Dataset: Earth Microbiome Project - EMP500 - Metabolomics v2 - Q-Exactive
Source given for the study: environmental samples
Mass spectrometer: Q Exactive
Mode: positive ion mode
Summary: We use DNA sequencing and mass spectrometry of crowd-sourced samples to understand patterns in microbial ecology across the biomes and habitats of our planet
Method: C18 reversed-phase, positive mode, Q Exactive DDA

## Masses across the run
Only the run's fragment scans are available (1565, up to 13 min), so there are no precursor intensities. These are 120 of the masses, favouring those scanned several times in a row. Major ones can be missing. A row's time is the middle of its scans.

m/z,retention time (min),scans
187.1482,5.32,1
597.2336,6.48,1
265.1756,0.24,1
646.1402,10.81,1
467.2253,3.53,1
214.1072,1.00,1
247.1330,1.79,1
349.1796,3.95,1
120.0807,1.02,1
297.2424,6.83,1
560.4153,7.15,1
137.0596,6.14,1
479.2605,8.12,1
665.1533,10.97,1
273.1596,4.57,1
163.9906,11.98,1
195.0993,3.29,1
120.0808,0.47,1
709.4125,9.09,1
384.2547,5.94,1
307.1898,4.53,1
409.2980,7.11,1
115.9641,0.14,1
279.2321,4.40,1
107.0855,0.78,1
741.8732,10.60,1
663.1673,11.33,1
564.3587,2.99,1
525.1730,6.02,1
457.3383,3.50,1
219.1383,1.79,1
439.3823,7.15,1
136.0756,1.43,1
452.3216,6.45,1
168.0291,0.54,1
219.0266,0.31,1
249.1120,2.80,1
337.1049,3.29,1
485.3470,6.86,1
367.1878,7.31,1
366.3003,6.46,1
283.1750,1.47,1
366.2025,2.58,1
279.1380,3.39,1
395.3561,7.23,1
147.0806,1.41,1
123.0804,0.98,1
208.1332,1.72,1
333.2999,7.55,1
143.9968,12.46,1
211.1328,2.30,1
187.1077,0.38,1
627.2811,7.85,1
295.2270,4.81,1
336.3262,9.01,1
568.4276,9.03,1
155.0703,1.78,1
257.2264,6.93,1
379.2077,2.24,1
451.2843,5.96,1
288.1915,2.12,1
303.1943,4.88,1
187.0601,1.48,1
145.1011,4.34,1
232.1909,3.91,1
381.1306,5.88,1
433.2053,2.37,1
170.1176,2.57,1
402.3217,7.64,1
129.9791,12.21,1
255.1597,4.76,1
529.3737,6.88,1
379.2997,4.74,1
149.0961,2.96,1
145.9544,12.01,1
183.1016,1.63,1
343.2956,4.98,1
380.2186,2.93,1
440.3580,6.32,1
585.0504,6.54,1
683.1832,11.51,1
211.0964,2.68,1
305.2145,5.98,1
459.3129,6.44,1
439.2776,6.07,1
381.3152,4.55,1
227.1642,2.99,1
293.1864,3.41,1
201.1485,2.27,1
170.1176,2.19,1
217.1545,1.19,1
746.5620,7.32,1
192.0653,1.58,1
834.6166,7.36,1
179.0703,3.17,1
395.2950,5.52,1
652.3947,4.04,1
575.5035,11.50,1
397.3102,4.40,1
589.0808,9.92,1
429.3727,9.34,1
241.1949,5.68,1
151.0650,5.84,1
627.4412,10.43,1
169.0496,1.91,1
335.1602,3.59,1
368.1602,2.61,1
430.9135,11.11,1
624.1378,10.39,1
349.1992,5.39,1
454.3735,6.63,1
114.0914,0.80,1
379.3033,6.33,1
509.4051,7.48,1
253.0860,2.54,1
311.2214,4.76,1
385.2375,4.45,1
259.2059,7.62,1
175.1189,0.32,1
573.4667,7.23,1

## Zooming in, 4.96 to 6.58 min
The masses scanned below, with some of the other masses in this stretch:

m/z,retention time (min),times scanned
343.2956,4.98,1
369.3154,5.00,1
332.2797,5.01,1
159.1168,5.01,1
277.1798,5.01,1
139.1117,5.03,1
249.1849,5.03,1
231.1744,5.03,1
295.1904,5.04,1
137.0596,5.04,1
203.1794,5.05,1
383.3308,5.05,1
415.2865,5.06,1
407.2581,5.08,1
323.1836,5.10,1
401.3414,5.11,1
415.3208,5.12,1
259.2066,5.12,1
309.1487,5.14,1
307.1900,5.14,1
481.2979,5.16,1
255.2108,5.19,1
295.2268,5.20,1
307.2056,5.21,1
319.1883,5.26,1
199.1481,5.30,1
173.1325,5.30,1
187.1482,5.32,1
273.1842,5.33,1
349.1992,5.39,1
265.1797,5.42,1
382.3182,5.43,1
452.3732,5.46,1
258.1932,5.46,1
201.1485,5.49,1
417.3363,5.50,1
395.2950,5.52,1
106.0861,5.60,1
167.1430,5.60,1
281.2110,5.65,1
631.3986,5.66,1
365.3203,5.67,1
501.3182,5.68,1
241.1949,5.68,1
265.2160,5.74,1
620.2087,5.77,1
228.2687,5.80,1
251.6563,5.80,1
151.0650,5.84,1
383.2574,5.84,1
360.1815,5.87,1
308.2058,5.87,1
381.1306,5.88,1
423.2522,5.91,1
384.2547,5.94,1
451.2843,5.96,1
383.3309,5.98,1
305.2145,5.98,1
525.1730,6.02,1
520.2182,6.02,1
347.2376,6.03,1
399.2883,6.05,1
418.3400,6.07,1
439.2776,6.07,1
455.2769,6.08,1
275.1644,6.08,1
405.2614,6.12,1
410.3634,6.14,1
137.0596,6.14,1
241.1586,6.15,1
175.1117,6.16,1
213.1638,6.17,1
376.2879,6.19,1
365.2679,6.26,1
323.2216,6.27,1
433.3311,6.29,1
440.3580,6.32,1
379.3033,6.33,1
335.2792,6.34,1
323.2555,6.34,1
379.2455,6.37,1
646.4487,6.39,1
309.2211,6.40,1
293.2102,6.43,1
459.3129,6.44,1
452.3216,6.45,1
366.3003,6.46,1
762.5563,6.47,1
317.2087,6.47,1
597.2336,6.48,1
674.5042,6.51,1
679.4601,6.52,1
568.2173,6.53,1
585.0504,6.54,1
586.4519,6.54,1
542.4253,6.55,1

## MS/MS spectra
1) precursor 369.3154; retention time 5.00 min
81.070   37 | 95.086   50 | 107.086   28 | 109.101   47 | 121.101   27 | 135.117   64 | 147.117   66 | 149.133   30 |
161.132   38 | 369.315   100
Ion formula C26H41O+; adduct and structure open. Class: Steroids and steroid derivatives.
Assigned peaks:
  81.070 = C6H9+
  95.086 = C7H11+
  107.086 = C8H11+
  109.101 = C8H13+
  121.101 = C9H13+
  135.117 = C10H15+
  147.117 = C11H15+
  149.133 = C11H17+
  161.132 = C12H17+
  369.315 = C26H41O+ (precursor)

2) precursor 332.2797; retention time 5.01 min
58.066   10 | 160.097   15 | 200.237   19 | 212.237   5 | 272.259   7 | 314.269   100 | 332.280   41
Ion formula C18H38NO4+; adduct and structure open.
Assigned peaks:
  58.066 = C3H8N+
  160.097 = C7H14NO3+ (C11H24O lost)
  200.237 = C13H30N+ (C5H8O4 lost)
  212.237 = C14H30N+ (C4H8O4 lost)
  272.259 = C16H34NO2+ (C2H4O2 lost)
  314.269 = C18H36NO3+ (H2O lost)
  332.280 = C18H38NO4+ (precursor)

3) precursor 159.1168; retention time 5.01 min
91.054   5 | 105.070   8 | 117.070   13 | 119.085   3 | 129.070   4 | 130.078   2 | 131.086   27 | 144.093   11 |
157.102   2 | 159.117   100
Ion formula C12H15+; adduct and structure open. May be an in-source fragment.
Assigned peaks:
  91.054 = C7H7+ (C5H8 lost)
  105.070 = C8H9+ (C4H6 lost)
  117.070 = C9H9+ (C3H6 lost)
  119.085 = C9H11+ (C3H4 lost)
  129.070 = C10H9+ (C2H6 lost)
  131.086 = C10H11+ (C2H4 lost)
  144.093 = C11H12+•
  159.117 = C12H15+ (precursor)

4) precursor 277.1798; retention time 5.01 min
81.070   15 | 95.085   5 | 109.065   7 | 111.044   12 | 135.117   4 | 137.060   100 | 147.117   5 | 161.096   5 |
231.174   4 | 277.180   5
Ion formula C17H25O3+; adduct and structure open.
Assigned peaks:
  81.070 = C6H9+ (C11H16O3 lost)
  95.085 = C7H11+ (C10H14O3 lost)
  109.065 = C7H9O+ (C10H16O2 lost)
  111.044 = C6H7O2+ (C11H18O lost)
  135.117 = C10H15+ (C7H10O3 lost)
  137.060 = C8H9O2+ (C9H16O lost)
  147.117 = C11H15+ (C6H10O3 lost)
  161.096 = C11H13O+ (C6H12O2 lost)
  231.174 = C16H23O+ (CH2O2 lost)
  277.180 = C17H25O3+ (precursor)

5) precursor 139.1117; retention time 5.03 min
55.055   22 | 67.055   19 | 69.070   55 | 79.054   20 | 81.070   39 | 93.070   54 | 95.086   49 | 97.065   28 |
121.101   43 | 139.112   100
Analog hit: 10-Hydroxydecanoic acid | O=C(O)CCCCCCCCCO | [M+H-2H2O]+ | delta -14.0157 | -CH2. Ion formula C9H15O+. The link is tentative.
Assigned peaks:
  55.055 = C4H7+ (C5H8O lost)
  67.055 = C5H7+ (C4H8O lost)
  69.070 = C5H9+ (C4H6O lost)
  79.054 = C6H7+ (C3H8O lost)
  81.070 = C6H9+ (C3H6O lost)
  93.070 = C7H9+ (C2H6O lost)
  95.086 = C7H11+ (C2H4O lost)
  97.065 = C6H9O+ (C3H6 lost)
  121.101 = C9H13+ (H2O lost)
  139.112 = C9H15O+ (precursor)

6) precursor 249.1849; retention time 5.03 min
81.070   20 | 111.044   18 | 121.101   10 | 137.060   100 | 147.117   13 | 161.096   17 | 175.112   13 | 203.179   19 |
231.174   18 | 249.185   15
Ion formula C16H25O2+; adduct and structure open.
Assigned peaks:
  81.070 = C6H9+ (C10H16O2 lost)
  111.044 = C6H7O2+ (C10H18 lost)
  121.101 = C9H13+ (C7H12O2 lost)
  137.060 = C8H9O2+ (C8H16 lost)
  147.117 = C11H15+ (C5H10O2 lost)
  161.096 = C11H13O+ (C5H12O lost)
  175.112 = C12H15O+ (C4H10O lost)
  203.179 = C15H23+ (CH2O2 lost)
  231.174 = C16H23O+ (H2O lost)
  249.185 = C16H25O2+ (precursor)

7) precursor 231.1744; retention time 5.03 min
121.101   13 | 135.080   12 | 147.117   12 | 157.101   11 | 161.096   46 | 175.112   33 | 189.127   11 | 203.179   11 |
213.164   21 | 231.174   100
Ion formula C16H23O+; adduct and structure open.
Assigned peaks:
  121.101 = C9H13+ (C7H10O lost)
  135.080 = C9H11O+ (C7H12 lost)
  147.117 = C11H15+ (C5H8O lost)
  157.101 = C12H13+ (C4H10O lost)
  161.096 = C11H13O+ (C5H10 lost)
  175.112 = C12H15O+ (C4H8 lost)
  189.127 = C13H17O+ (C3H6 lost)
  203.179 = C15H23+ (CO lost)
  213.164 = C16H21+ (H2O lost)
  231.174 = C16H23O+ (precursor)

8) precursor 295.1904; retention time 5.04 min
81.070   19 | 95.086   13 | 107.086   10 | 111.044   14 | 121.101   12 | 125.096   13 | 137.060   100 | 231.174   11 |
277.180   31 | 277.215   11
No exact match. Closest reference: FA 18:2;O3 ([M+H-2H2O]+ 293.2111), shifted by +1.9793 (+O -CH2). Ion formula C17H27O4+. The formula is firmer than the structure.
Assigned peaks:
  81.070 = C6H9+
  95.086 = C7H11+
  107.086 = C8H11+ (C9H16O4 lost)
  111.044 = C6H7O2+ (C11H20O2 lost)
  121.101 = C9H13+ (C8H14O4 lost)
  125.096 = C8H13O+ (C9H14O3 lost)
  137.060 = C8H9O2+ (C9H18O2 lost)
  231.174 = C16H23O+ (CH2O2 + H2O lost)
  277.180 = C17H25O3+ (H2O lost)

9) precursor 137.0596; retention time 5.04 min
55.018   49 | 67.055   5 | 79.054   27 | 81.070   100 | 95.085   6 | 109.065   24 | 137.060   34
Ion formula C8H9O2+; adduct and structure open.
Assigned peaks:
  55.018 = C3H3O+ (C5H6O lost)
  67.055 = C5H7+ (C3H2O2 lost)
  79.054 = C6H7+ (C2H2O2 lost)
  81.070 = C6H9+ (C2O2 lost)
  109.065 = C7H9O+ (CO lost)
  137.060 = C8H9O2+ (precursor)

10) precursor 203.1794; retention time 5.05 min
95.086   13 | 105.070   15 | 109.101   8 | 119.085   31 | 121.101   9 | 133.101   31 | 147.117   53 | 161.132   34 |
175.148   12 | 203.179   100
Ion formula C15H23+; adduct and structure open.
Assigned peaks:
  95.086 = C7H11+ (C8H12 lost)
  105.070 = C8H9+ (C7H14 lost)
  109.101 = C8H13+ (C7H10 lost)
  119.085 = C9H11+ (C6H12 lost)
  121.101 = C9H13+ (C6H10 lost)
  133.101 = C10H13+ (C5H10 lost)
  147.117 = C11H15+ (C4H8 lost)
  161.132 = C12H17+ (C3H6 lost)
  175.148 = C13H19+ (C2H4 lost)
  203.179 = C15H23+ (precursor)

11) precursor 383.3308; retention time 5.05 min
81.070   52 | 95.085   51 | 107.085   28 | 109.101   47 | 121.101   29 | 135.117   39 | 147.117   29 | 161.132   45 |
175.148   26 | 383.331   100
Ion formula C27H43O+; adduct and structure open. Class: Steroids and steroid derivatives.
Assigned peaks:
  81.070 = C6H9+
  95.085 = C7H11+
  107.085 = C8H11+
  109.101 = C8H13+
  121.101 = C9H13+
  135.117 = C10H15+
  147.117 = C11H15+
  161.132 = C12H17+
  175.148 = C13H19+
  383.331 = C27H43O+ (precursor)

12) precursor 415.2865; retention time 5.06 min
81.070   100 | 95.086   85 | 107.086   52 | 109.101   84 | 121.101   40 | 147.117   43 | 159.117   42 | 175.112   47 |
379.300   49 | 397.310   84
By mass alone: 159.117 C12H15+, 147.117 C11H15+, 121.101 C9H13+, 109.101 C8H13+, 107.086 C8H11+, 95.086 C7H11+, 81.070 C6H9+. No formula scored well. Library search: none.

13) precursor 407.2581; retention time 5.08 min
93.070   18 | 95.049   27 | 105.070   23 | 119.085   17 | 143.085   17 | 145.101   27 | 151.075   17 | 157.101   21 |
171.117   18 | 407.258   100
Best ion formula, uncertain: C27H35O3+.
Assigned peaks:
  93.070 = C7H9+
  95.049 = C6H7O+
  105.070 = C8H9+
  119.085 = C9H11+
  143.085 = C11H11+
  145.101 = C11H13+
  151.075 = C9H11O2+
  157.101 = C12H13+
  171.117 = C13H15+
  407.258 = C27H35O3+ (precursor)

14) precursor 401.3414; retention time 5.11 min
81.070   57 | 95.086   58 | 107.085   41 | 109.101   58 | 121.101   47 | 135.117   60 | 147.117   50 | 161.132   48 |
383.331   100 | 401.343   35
Ion formula C27H45O2+; adduct and structure open. Class: Steroids and steroid derivatives.
Assigned peaks:
  81.070 = C6H9+
  95.086 = C7H11+
  107.085 = C8H11+
  109.101 = C8H13+
  121.101 = C9H13+
  135.117 = C10H15+
  147.117 = C11H15+
  161.132 = C12H17+
  383.331 = C27H43O+ (H2O lost)
  401.343 = C27H45O2+ (precursor)

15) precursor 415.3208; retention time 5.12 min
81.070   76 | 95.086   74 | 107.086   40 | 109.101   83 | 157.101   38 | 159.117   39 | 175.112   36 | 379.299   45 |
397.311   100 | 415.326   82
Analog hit: cholestan-6-oxo-3,5-diol (LMST01010126) | CC(C)CCCC(C)C1CCC2C3CC(=O)C4(O)CC(O)CCC4(C)C3CCC12C | [M+H-H2O]+ | delta +13.9793 | +O -H2. Ion formula C27H43O3+. Probably CH2 oxidized to a carbonyl; the site is not known. The link is tentative.
Assigned peaks:
  81.070 = C6H9+
  95.086 = C7H11+
  107.086 = C8H11+
  109.101 = C8H13+
  157.101 = C12H13+
  159.117 = C12H15+
  175.112 = C12H15O+
  379.299 = C27H39O+ (2 H2O lost)
  397.311 = C27H41O2+ (H2O lost)

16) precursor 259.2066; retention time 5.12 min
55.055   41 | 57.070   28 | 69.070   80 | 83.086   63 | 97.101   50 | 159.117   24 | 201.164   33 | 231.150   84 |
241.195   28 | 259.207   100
Ion formula C18H27O+; adduct and structure open.
Assigned peaks:
  55.055 = C4H7+
  57.070 = C4H9+
  69.070 = C5H9+ (C13H18O lost)
  83.086 = C6H11+ (C12H16O lost)
  97.101 = C7H13+ (C11H14O lost)
  159.117 = C12H15+ (C6H12O lost)
  201.164 = C15H21+ (C3H6O lost)
  241.195 = C18H25+ (H2O lost)
  259.207 = C18H27O+ (precursor)

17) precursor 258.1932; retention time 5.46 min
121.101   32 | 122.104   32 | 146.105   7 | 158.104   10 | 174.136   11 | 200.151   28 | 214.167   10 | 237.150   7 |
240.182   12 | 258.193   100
Mass differences fit H2O to 240.182. By mass alone: 121.101 C9H13+. No formula scored well. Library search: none.

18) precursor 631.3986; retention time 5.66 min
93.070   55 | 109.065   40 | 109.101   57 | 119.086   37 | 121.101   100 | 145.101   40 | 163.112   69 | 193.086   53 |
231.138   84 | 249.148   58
Candidate ion formulas, none certain: C40H55O6+, score 0.73. The first would be C40H54O6 as [M+H]+. If C40H55O6+: assigned ions: 249.148 C15H21O3+, 231.138 C15H19O2+, 193.086 C11H13O3+, 163.112 C11H15O+, 145.101 C11H13+, 121.101 C9H13+, 119.086 C9H11+, 109.101 C8H13+, 109.065 C7H9O+, 93.070 C7H9+. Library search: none. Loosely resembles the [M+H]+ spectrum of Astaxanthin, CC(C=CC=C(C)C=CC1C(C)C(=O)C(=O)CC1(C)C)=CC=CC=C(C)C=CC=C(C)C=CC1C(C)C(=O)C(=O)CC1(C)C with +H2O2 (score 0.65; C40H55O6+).

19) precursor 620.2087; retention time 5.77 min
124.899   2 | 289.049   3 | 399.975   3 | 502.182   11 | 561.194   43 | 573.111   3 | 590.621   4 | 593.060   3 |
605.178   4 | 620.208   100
Candidate ion formulas, none certain: C28H34N3O13+, score 0.20. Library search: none.

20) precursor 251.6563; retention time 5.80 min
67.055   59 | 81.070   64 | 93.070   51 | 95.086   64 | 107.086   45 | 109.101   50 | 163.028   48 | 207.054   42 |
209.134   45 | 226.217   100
No formula scored well. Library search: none.

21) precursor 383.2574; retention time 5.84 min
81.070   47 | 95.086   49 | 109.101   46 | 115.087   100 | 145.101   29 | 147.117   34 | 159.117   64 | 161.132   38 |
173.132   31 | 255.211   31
By mass alone: 173.132 C13H17+, 161.132 C12H17+, 159.117 C12H15+, 147.117 C11H15+, 145.101 C11H13+, 115.087 C5H11N2O+, 109.101 C8H13+, 95.086 C7H11+, 81.070 C6H9+. No formula scored well. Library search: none.

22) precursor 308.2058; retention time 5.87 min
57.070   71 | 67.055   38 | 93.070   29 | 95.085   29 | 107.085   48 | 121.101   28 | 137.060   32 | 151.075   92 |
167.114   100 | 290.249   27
By mass alone: 121.101 C9H13+, 107.085 C8H11+, 95.085 C7H11+, 93.070 C7H9+, 67.055 C5H7+. No formula scored well. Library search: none.

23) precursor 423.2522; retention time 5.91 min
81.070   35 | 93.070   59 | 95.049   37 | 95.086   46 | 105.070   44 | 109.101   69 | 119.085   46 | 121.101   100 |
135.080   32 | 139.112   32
Best ion formula, uncertain: C25H36NaO4+. This ion alone may not settle the call.
Assigned peaks:
  81.070 = C6H9+
  93.070 = C7H9+
  95.049 = C6H7O+
  95.086 = C7H11+
  105.070 = C8H9+
  109.101 = C8H13+
  119.085 = C9H11+
  121.101 = C9H13+
  135.080 = C9H11O+
  139.112 = C9H15O+

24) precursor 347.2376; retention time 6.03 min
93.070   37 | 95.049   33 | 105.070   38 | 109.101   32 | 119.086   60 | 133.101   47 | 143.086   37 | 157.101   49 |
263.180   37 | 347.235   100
Best ion formula, uncertain: C25H31O+.
Assigned peaks:
  93.070 = C7H9+
  95.049 = C6H7O+
  105.070 = C8H9+
  109.101 = C8H13+
  119.086 = C9H11+
  133.101 = C10H13+
  143.086 = C11H11+
  157.101 = C12H13+ (C13H18O lost)
  263.180 = C20H23+ (C5H8O lost)
  347.235 = C25H31O+ (precursor)

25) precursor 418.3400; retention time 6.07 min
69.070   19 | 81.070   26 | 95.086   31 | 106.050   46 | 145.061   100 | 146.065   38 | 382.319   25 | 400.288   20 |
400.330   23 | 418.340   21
Best ion formula, uncertain: C27H45O3+. What was isolated is the M+1 isotope of that ion.

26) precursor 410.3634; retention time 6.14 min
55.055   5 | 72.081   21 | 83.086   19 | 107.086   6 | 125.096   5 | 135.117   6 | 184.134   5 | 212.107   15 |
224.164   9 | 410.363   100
Best ion formula, uncertain: C25H48NO3+.
Assigned peaks:
  55.055 = C4H7+
  72.081 = C4H10N+
  83.086 = C6H11+
  107.086 = C8H11+
  125.096 = C8H13O+
  135.117 = C10H15+
  184.134 = C10H18NO2+
  224.164 = C13H22NO2+ (C12H26O lost)
  410.363 = C25H48NO3+ (precursor)

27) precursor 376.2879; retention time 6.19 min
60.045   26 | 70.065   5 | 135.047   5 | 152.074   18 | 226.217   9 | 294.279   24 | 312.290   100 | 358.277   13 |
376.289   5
Likely formula C20H41NO3S ([M+H]+, ion C20H42NO3S+).
Assigned peaks:
  60.045 = C2H6NO+
  70.065 = C4H8N+
  135.047 = C5H11O2S+
  152.074 = C5H14NO2S+
  226.217 = C14H28NO+ (C6H14O2S lost)
  294.279 = C19H36NO+
  312.290 = C19H38NO2+ (CH4OS lost)
  358.277 = C20H40NO2S+ (H2O lost)
  376.289 = C20H42NO3S+ (precursor)

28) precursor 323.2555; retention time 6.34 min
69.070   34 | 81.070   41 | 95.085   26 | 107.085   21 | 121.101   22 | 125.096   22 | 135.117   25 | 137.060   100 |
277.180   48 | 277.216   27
Likely formula C18H36O3 ([M+Na]+, ion C18H36NaO3+). This ion alone may not settle the call.
Assigned peaks:
  69.070 = C5H9+
  81.070 = C6H9+
  95.085 = C7H11+
  107.085 = C8H11+
  121.101 = C9H13+
  125.096 = C8H13O+
  135.117 = C10H15+

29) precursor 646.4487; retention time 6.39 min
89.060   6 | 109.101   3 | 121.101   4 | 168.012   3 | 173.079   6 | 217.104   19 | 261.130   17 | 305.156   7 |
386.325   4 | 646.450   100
By mass alone: 121.101 C9H13+, 109.101 C8H13+, 89.060 C4H9O2+. Often a marker: 89.060 (polyethylene glycol unit); isomers are possible. No formula scored well. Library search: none.

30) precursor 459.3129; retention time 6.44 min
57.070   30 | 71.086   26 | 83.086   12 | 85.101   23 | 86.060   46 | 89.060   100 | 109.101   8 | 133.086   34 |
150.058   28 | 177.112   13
By mass alone: 133.086 C6H13O3+, 109.101 C8H13+, 89.060 C4H9O2+, 86.060 C4H8NO+, 85.101 C6H13+, 83.086 C6H11+, 71.086 C5H11+, 57.070 C4H9+. Often a marker: 133.086 (polyethylene glycol unit), 89.060 (polyethylene glycol unit); isomers are possible. No formula scored well. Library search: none.

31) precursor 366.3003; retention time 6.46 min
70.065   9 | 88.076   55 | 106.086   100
Tentatively the lipid FA 18:3 amide of diethanolamine (C22H39NO3, [M+H]+).
Assigned peaks:
  70.065 = C4H8N+
  88.076 = C4H10NO+
  106.086 = C4H12NO2+

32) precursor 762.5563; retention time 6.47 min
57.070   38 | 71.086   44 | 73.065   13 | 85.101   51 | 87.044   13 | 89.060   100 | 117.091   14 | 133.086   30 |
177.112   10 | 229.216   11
Likely formula C37H76O14 ([M+NH4]+, ion C37H80NO14+). Class: Organooxygen compounds.
Assigned peaks:
  57.070 = C4H9+
  71.086 = C5H11+
  73.065 = C4H9O+
  85.101 = C6H13+
  87.044 = C4H7O2+
  89.060 = C4H9O2+
  117.091 = C6H13O2+
  133.086 = C6H13O3+
  177.112 = C8H17O4+
  229.216 = C14H29O2+
Chance of each structure for C37H76O14 [M+NH4]+:
  0.46 CCCCCCCCCCCOCCOCCOCCOCCOCCOCCOCCOCCOCCOCCOCCOCCOCCO
  0.54 something else

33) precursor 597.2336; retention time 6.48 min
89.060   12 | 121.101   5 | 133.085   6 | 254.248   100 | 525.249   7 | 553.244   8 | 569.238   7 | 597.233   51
By mass alone: 133.085 C6H13O3+, 89.060 C4H9O2+. Candidate ion formulas, none certain: C33H33N4O7+, score 0.10. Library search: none.

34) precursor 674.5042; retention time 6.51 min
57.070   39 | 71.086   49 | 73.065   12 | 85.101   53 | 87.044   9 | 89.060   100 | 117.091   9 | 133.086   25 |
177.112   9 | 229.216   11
[M+NH4]+ of C33H68O12; a weak lead is CCCCCCCCCCCOCCOCCOCCOCCOCCOCCOCCOCCOCCOCCOCCO or something close to it. Class: Organooxygen compounds.
Assigned peaks:
  57.070 = C4H9+
  71.086 = C5H11+
  73.065 = C4H9O+
  85.101 = C6H13+
  87.044 = C4H7O2+
  89.060 = C4H9O2+
  117.091 = C6H13O2+
  133.086 = C6H13O3+
  177.112 = C8H17O4+
  229.216 = C14H29O2+

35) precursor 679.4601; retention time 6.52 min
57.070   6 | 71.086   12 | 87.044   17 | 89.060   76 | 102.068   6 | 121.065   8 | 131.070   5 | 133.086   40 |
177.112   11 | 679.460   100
Comes out with scan 34, and together they fit one molecule, C33H68O12, as [M+NH4]+ there and [M+Na]+ here. [M+Na]+ of C33H68O12; a weak lead is CCCCCCCCCCCOCCOCCOCCOCCOCCOCCOCCOCCOCCOCCOCCO or something close to it. This ion alone may not settle the call.
Assigned peaks:
  57.070 = C4H9+
  71.086 = C5H11+
  87.044 = C4H7O2+
  89.060 = C4H9O2+
  121.065 = C8H9O+
  131.070 = C6H11O3+
  133.086 = C6H13O3+
  177.112 = C8H17O4+
  679.460 = C33H68NaO12+ (precursor)

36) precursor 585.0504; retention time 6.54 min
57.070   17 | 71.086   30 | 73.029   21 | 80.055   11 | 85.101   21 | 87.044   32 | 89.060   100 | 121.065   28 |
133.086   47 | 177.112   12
By mass alone: 133.086 C6H13O3+, 121.065 C8H9O+, 89.060 C4H9O2+, 87.044 C4H7O2+, 85.101 C6H13+, 73.029 C3H5O2+, 71.086 C5H11+, 57.070 C4H9+. Often a marker: 133.086 (polyethylene glycol unit), 89.060 (polyethylene glycol unit); isomers are possible. Candidate ion formulas, none certain: C26H17O16+, score 0.86. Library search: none.

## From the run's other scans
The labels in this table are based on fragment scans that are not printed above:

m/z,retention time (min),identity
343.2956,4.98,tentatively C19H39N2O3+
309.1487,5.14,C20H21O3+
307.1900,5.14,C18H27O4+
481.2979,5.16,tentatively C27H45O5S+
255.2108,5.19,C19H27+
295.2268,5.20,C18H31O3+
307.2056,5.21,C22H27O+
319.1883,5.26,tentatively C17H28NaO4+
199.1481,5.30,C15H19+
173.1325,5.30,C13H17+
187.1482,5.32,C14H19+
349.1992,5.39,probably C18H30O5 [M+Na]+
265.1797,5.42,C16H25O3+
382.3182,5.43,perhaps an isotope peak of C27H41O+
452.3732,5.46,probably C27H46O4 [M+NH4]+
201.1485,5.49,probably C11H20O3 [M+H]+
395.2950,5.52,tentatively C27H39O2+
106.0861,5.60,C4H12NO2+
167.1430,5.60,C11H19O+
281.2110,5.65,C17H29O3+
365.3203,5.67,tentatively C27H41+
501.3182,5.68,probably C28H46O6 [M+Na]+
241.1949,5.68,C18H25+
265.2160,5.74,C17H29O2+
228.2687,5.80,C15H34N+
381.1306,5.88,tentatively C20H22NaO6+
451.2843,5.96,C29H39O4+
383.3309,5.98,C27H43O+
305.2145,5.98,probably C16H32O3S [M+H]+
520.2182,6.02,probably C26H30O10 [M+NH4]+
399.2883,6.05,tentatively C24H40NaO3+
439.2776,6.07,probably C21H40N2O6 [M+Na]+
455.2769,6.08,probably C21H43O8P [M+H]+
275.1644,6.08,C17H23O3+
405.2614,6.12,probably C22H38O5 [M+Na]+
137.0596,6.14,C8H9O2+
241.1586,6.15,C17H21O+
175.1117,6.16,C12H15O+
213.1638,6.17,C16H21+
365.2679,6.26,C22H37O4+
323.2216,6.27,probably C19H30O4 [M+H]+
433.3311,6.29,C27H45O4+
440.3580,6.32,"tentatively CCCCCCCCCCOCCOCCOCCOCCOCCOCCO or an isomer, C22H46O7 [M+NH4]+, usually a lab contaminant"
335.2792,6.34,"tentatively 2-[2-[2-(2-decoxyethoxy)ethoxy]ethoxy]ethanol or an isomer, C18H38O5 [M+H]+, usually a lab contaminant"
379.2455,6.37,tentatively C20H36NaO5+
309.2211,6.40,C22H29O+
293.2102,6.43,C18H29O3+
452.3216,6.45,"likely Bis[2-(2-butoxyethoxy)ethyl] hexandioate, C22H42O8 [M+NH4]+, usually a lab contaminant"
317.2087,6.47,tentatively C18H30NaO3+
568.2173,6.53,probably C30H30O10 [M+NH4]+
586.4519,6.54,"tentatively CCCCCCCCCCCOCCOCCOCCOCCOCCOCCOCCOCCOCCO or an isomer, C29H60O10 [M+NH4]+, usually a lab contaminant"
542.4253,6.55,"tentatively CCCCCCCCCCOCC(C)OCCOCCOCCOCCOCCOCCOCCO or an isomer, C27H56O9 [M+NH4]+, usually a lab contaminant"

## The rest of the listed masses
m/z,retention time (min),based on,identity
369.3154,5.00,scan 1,C26H41O+
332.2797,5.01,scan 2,C18H38NO4+
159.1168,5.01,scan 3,C12H15+
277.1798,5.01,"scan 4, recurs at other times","C17H25O3+ (perhaps background, or a peak's tail)"
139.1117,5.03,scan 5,C9H15O+
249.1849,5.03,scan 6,C16H25O2+
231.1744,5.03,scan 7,C16H23O+
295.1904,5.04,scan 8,C17H27O4+
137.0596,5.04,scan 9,C8H9O2+
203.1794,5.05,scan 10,C15H23+
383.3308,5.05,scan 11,C27H43O+
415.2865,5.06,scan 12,no label
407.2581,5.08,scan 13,tentatively C27H35O3+
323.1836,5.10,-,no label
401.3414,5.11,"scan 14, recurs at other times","C27H45O2+ (perhaps background, or a peak's tail)"
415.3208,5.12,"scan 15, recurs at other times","C27H43O3+ (perhaps background, or a peak's tail)"
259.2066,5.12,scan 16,C18H27O+
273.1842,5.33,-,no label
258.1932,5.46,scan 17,no label
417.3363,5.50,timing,probably [M+H-H2O]+ of the molecule that gives 452.3732 (C27H46O4)
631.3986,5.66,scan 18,no label
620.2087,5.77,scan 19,no label
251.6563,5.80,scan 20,no label
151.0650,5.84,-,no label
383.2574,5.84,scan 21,no label
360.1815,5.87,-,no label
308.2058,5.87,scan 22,no label
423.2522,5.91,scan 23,tentatively C25H36NaO4+
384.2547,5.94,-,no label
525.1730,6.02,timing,probably [M+Na]+ of the molecule that gives 520.2182 (C26H30O10)
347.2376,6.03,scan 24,tentatively C25H31O+
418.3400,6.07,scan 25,perhaps an isotope peak of C27H45O3+
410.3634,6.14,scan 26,tentatively C25H48NO3+
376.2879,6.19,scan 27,probably C20H41NO3S [M+H]+
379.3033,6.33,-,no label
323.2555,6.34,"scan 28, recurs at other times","probably C18H36O3 [M+Na]+ (perhaps background, or a peak's tail)"
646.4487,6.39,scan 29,no label
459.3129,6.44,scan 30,no label
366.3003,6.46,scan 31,"tentatively FA 18:3 amide of diethanolamine, C22H39NO3 [M+H]+"
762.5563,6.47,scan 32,"probably C37H76O14 [M+NH4]+, in a PEG-type series, so probably a contaminant"
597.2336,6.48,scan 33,no label
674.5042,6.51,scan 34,"tentatively CCCCCCCCCCCOCCOCCOCCOCCOCCOCCOCCOCCOCCOCCOCCO or an isomer, C33H68O12 [M+NH4]+, usually a lab contaminant"
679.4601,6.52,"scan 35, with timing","probably [M+Na]+ of the molecule that gives 674.5042 (C33H68O12), usually a lab contaminant"
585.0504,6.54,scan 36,no label

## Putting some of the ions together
- At 5.46 min, 2 masses probably come from one molecule, C27H46O4: 452.3732 [M+NH4]+ and 417.3363 [M+H-H2O]+.
- At 6.02 min, 2 masses probably come from one molecule, C26H30O10: 520.2182 [M+NH4]+ and 525.1730 [M+Na]+.
- At 6.51 min, 2 masses probably come from one molecule, tentatively CCCCCCCCCCCOCCOCCOCCOCCOCCOCCOCCOCCOCCOCCOCCO or an isomer (C33H68O12), usually a lab contaminant: 674.5042 [M+NH4]+ and 679.4601 [M+Na]+.